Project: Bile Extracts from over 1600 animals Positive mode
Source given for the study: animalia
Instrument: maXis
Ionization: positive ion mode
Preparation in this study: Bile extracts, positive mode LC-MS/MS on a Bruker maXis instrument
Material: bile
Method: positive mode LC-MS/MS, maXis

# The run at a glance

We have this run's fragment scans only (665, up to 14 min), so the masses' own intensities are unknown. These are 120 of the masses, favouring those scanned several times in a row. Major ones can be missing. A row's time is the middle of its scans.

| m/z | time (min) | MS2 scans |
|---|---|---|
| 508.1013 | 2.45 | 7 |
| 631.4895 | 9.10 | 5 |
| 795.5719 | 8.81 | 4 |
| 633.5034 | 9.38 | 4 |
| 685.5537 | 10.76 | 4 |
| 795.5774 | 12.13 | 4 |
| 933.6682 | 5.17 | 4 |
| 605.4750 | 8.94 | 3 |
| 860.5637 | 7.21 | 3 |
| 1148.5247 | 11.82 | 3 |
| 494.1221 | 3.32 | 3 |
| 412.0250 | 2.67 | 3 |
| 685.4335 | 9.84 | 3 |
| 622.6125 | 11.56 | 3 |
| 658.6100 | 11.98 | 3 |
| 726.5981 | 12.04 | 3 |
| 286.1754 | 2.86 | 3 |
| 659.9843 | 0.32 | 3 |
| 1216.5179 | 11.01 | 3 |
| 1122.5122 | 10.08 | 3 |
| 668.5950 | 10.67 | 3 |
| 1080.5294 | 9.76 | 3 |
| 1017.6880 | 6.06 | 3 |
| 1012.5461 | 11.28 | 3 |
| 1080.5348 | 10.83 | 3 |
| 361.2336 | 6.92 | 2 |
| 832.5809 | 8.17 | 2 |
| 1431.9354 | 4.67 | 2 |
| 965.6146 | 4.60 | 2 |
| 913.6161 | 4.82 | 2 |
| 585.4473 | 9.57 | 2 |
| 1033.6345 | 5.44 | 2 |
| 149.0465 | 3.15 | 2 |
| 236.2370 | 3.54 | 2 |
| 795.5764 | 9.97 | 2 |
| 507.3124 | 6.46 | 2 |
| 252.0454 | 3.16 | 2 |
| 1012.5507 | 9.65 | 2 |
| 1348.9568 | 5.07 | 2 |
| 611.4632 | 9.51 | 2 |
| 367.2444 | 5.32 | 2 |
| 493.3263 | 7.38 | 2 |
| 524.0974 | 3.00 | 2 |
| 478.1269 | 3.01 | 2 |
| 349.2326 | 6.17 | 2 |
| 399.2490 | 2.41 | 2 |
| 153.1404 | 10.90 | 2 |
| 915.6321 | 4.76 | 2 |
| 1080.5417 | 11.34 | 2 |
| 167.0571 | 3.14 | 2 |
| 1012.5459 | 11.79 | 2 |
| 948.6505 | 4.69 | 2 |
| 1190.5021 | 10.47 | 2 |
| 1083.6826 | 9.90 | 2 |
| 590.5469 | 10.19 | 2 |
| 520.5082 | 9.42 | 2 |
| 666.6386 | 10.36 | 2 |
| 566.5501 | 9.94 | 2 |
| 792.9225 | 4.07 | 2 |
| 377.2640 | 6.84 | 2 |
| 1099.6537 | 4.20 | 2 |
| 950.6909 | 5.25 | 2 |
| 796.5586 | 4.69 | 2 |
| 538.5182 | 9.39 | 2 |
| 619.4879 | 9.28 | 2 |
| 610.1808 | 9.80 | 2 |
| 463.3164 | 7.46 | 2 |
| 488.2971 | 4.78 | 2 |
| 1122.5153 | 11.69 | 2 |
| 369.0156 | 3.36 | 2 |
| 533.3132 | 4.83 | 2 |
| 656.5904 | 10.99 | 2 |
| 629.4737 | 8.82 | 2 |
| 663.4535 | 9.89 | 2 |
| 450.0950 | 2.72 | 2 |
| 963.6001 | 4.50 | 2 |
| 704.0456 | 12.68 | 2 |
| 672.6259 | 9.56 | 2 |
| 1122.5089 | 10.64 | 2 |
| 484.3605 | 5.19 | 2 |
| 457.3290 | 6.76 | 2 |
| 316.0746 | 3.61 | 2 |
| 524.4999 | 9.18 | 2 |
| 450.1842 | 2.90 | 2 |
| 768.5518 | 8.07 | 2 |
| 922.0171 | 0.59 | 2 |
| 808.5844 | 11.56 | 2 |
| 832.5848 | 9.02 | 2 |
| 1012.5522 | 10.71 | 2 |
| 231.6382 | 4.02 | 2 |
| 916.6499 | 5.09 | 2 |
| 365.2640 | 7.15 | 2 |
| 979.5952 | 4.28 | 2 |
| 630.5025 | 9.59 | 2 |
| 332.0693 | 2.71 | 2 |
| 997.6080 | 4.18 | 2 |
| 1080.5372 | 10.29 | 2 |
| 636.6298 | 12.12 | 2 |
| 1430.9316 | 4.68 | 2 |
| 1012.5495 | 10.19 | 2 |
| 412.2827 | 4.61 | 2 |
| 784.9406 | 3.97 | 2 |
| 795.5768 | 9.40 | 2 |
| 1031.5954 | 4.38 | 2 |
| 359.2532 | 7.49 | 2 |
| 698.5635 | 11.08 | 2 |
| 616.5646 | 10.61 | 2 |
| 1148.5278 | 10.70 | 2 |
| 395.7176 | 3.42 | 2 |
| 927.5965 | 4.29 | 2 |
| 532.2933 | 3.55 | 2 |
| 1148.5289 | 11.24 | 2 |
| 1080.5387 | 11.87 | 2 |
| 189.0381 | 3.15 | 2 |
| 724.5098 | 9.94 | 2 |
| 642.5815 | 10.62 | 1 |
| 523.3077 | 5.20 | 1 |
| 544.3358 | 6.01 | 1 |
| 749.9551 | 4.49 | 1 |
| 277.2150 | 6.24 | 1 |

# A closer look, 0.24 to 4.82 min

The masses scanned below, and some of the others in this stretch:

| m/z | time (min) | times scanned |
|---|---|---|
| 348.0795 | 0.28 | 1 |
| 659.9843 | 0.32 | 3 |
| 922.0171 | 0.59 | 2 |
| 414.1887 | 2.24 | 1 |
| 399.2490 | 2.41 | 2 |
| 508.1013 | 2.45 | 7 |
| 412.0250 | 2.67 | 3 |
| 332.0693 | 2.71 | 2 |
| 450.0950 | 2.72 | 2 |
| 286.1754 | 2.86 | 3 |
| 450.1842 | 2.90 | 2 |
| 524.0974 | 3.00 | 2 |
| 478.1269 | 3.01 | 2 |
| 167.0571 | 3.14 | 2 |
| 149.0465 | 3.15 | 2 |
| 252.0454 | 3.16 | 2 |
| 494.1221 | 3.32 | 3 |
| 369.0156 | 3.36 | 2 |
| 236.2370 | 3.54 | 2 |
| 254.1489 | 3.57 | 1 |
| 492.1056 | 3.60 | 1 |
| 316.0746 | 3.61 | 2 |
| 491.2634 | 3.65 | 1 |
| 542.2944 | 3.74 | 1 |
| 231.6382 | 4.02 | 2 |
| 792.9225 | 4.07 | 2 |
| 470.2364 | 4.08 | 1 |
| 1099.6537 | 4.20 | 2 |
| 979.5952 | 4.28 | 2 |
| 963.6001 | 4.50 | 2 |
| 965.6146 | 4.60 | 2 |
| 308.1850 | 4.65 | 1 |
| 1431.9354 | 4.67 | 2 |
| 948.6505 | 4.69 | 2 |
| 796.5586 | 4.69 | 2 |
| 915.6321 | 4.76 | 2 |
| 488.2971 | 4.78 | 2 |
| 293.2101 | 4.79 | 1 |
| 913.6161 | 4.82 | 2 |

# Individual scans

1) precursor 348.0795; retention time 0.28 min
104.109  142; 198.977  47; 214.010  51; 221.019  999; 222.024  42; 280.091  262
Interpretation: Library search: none. Ranked ion formulas (unconfirmed): C18H16ClFNO3+ 0.15.

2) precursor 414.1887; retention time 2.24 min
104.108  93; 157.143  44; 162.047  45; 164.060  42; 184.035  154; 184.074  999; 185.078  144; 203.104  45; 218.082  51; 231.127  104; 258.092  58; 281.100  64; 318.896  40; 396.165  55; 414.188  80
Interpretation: Tentatively the lipid LPC 8:1;O2 (C16H32NO9P, [M+H]+). Confidence 0.77.
Fragment ions:
  104.108 = C5H14NO+
  184.074 = C5H15NO4P+
  414.188 = C16H33NO9P+ precursor

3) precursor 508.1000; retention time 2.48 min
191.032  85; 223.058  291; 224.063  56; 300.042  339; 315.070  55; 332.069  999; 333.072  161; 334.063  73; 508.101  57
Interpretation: Tentative composition C21H22N3O10S+. Confidence 0.59.
Fragment ions:
  191.032 = C5H7N2O6+
  300.042 = C8H14NO9S+
  508.101 = C21H22N3O10S+ precursor

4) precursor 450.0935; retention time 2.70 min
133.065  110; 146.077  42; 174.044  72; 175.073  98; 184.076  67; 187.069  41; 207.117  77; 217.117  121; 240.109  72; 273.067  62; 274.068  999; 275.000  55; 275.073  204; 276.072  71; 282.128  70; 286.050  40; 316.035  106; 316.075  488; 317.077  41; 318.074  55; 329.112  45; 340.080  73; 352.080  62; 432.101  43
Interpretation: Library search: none. Ranked ion formulas (unconfirmed): C19H20N3O8S+ 0.59. Top candidate: [M+H]+ of C19H19N3O8S. If C19H20N3O8S+: assigned product ions: 175.073 C6H11N2O4+, 133.065 C9H9O+. Losses from the precursor: C6H8O6 to 274.068.

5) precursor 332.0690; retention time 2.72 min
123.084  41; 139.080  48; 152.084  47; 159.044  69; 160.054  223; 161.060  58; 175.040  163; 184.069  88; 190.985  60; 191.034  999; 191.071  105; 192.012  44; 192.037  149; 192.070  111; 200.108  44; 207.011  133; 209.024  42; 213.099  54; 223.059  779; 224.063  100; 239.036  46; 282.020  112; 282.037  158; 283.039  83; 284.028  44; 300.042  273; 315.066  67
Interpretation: Likely formula C15H13N3O4S ([M+H]+, ion C15H14N3O4S+). Confidence 0.94.
Fragment ions:
  159.044 = C10H7O2+
  161.060 = C10H9O2+
  175.040 = C10H7O3+
  191.034 = C10H7O4+
  191.071 = C11H11O3+
  192.012 = C9H6NO2S+
  200.108 = C13H14NO+
  282.037 = C14H8N3O2S+
Candidates for C15H13N3O4S [M+H]+, with the chance of each:
  COC(=O)Nc1nc2ccc(S(=O)c3ccc(O)cc3)cc2[nH]1 15%
  something else 85%

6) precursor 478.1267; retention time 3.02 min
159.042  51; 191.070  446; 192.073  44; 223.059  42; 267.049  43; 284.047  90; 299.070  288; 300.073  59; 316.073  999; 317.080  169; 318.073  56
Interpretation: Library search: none. Ranked ion formulas (unconfirmed): C21H24N3O8S+ 0.09. Losses from the precursor: C6H10O5 to 316.073.

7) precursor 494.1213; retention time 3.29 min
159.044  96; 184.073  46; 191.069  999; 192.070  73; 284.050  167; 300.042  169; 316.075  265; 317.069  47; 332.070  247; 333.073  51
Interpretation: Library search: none. Ranked ion formulas (unconfirmed): C21H24N3O9S+ 0.09. Losses from the precursor: C6H10O5 to 332.070.

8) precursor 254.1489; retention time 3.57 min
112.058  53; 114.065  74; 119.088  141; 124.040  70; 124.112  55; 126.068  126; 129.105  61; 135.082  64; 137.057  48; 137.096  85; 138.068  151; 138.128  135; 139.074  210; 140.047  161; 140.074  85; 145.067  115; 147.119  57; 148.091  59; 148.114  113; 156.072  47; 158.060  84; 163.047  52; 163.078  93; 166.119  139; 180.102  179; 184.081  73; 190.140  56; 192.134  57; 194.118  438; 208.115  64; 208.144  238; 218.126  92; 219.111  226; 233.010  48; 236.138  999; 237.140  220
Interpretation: Best formula C12H19N3O3 as [M+H]+; not identified further.
Fragment ions:
  124.040 = C6H6NO2+
  124.112 = C8H14N+
  126.068 = C5H8N3O+
  129.105 = C6H13N2O+
  135.082 = C9H11O+
  137.096 = C9H13O+
  138.128 = C9H16N+
  140.047 = C5H6N3O2+
  145.067 = C10H9O+
  147.119 = C11H15+
  148.114 = C10H14N+
  158.060 = C10H8NO+
  166.119 = C5H16N3O3+ loss of C7H4
  180.102 = C10H14NO2+ loss of C2H6N2O
  194.118 = C11H16NO2+ loss of CH4N2O
  208.144 = C11H18N3O+ loss of CH2O2
  236.138 = C12H18N3O2+ loss of H2O

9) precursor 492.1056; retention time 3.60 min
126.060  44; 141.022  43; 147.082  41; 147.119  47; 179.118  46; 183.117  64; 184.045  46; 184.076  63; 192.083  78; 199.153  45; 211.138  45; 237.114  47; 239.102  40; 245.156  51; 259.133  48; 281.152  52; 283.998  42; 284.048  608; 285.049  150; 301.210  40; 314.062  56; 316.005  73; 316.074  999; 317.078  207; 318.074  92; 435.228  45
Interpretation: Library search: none. Ranked ion formulas (unconfirmed): C19H27NO10PS+ 0.08. Losses from the precursor: C6H8O6 to 316.074.

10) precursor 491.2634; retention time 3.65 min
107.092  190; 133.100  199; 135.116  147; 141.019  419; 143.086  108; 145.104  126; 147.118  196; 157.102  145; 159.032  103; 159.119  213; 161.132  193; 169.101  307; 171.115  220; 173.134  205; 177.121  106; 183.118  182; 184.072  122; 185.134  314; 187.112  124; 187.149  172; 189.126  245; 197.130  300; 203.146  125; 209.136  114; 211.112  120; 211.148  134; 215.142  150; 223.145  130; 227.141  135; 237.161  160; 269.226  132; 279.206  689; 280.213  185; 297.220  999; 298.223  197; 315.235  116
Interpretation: The ion is C27H39O8+. Confidence 0.99.
Fragment ions:
  135.116 = C10H15+
  141.019 = C6H5O4+
  143.086 = C11H11+
  145.104 = C11H13+
  147.118 = C11H15+
  157.102 = C12H13+
  159.119 = C12H15+
  161.132 = C12H17+
  169.101 = C13H13+
  173.134 = C13H17+
  183.118 = C14H15+
  185.134 = C14H17+
  187.112 = C13H15O+
  187.149 = C14H19+
  203.146 = C14H19O+
  209.136 = C16H17+
  211.112 = C15H15O+
  211.148 = C16H19+
  215.142 = C15H19O+
  269.226 = C20H29+
  297.220 = C21H29O+
  315.235 = C21H31O2+

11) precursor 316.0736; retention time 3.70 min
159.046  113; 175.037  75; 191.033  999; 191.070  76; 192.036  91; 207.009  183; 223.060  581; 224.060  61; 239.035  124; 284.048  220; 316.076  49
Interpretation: [M+H]+, C15H13N3O3S, c1ccccc1S(=O)c1ccc2[nH]c(NC(=O)OC)nc2c1, Oxfendazole [level 2].
Fragment ions:
  159.046 = C10H7O2+
  284.048 = C14H10N3O2S+ loss of CH4O
  316.076 = C15H14N3O3S+ precursor

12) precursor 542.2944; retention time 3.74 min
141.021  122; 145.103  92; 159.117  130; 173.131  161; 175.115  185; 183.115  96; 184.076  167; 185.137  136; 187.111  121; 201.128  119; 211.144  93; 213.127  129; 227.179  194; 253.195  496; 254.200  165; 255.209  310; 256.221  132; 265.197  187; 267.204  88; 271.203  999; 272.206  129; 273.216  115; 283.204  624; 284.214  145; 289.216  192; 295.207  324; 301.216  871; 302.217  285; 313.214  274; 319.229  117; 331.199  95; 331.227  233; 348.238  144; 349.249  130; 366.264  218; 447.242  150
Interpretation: Tentative composition C27H44NO10+. Confidence 0.54.
Fragment ions:
  145.103 = C11H13+
  159.117 = C12H15+
  184.076 = C12H10NO+
  187.111 = C13H15O+
  201.128 = C14H17O+
  213.127 = C15H17O+
  227.179 = C17H23+
  253.195 = C19H25+
  255.209 = C19H27+
  265.197 = C20H25+
  283.204 = C20H27O+
  289.216 = C19H29O2+
  295.207 = C21H27O+
  301.216 = C20H29O2+
  319.229 = C20H31O3+
  331.227 = C21H31O3+
  348.238 = C17H34NO6+
  366.264 = C21H36NO4+
  447.242 = C25H35O7+

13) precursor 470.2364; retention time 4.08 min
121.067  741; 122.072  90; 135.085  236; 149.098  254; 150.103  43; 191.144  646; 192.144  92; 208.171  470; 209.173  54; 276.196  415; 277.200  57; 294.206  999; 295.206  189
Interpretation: Likely formula C23H35NO9 ([M+H]+, ion C23H36NO9+). Confidence 0.96.
Fragment ions:
  121.067 = C8H9O+
  149.098 = C10H13O+
  191.144 = C13H19O+
  208.171 = C13H22NO+
  276.196 = C17H26NO2+
  294.206 = C17H28NO3+
  295.206 = C21H27O+

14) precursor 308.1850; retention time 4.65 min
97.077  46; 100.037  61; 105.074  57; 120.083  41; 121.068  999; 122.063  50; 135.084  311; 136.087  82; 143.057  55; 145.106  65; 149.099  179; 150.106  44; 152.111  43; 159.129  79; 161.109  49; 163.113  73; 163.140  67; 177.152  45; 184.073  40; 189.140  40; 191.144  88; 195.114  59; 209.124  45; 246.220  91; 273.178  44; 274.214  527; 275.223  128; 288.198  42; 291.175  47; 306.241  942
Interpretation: The ion is C17H26NO4+. A better scan would help confirm this. Some main peaks are unassigned, so the spectrum may be mixed.

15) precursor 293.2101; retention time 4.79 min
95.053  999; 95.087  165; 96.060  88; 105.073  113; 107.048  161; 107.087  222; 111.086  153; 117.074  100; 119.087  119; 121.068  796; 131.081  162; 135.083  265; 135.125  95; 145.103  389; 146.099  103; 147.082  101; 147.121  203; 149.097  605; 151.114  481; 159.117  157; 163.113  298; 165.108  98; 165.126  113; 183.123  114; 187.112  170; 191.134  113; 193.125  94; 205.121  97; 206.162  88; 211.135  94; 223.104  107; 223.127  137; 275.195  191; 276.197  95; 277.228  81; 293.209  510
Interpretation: The ion is C18H29O3+. Some main peaks are unassigned, so the spectrum may be mixed.

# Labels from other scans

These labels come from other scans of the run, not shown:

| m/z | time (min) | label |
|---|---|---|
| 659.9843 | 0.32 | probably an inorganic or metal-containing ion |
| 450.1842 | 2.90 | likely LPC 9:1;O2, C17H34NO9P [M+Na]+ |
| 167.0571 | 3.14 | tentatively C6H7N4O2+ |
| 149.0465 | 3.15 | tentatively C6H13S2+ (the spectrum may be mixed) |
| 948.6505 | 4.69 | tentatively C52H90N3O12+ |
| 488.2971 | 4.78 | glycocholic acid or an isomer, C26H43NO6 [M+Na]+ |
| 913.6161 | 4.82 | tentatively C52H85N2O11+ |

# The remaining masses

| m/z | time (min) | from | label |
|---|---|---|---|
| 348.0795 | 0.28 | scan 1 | unknown |
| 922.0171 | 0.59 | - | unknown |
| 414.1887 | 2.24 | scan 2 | tentatively LPC 8:1;O2, C16H32NO9P [M+H]+ |
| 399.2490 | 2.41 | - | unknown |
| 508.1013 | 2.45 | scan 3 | tentatively C21H22N3O10S+ |
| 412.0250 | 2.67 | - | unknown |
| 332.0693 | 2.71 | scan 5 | probably C15H13N3O4S [M+H]+ |
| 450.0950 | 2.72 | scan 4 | unknown |
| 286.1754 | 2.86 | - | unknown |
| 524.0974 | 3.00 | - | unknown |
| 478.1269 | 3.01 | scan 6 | unknown |
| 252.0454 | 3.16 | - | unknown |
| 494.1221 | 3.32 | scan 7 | unknown |
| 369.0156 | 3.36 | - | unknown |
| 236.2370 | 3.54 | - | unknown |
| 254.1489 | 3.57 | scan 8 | probably C12H19N3O3 [M+H]+ |
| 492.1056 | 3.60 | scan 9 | unknown |
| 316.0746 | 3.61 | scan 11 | putatively Oxfendazole, C15H13N3O3S [M+H]+ |
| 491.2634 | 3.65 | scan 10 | C27H39O8+ |
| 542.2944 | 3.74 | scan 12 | tentatively C27H44NO10+ |
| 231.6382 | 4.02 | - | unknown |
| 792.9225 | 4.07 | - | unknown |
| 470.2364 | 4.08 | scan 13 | probably C23H35NO9 [M+H]+ |
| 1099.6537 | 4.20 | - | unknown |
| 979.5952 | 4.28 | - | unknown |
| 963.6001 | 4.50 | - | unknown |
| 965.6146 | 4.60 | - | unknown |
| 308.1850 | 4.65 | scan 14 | probably C17H26NO4+ (the spectrum may be mixed) |
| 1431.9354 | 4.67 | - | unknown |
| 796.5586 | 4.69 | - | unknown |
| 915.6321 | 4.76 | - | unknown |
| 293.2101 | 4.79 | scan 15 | probably C18H29O3+ (the spectrum may be mixed) |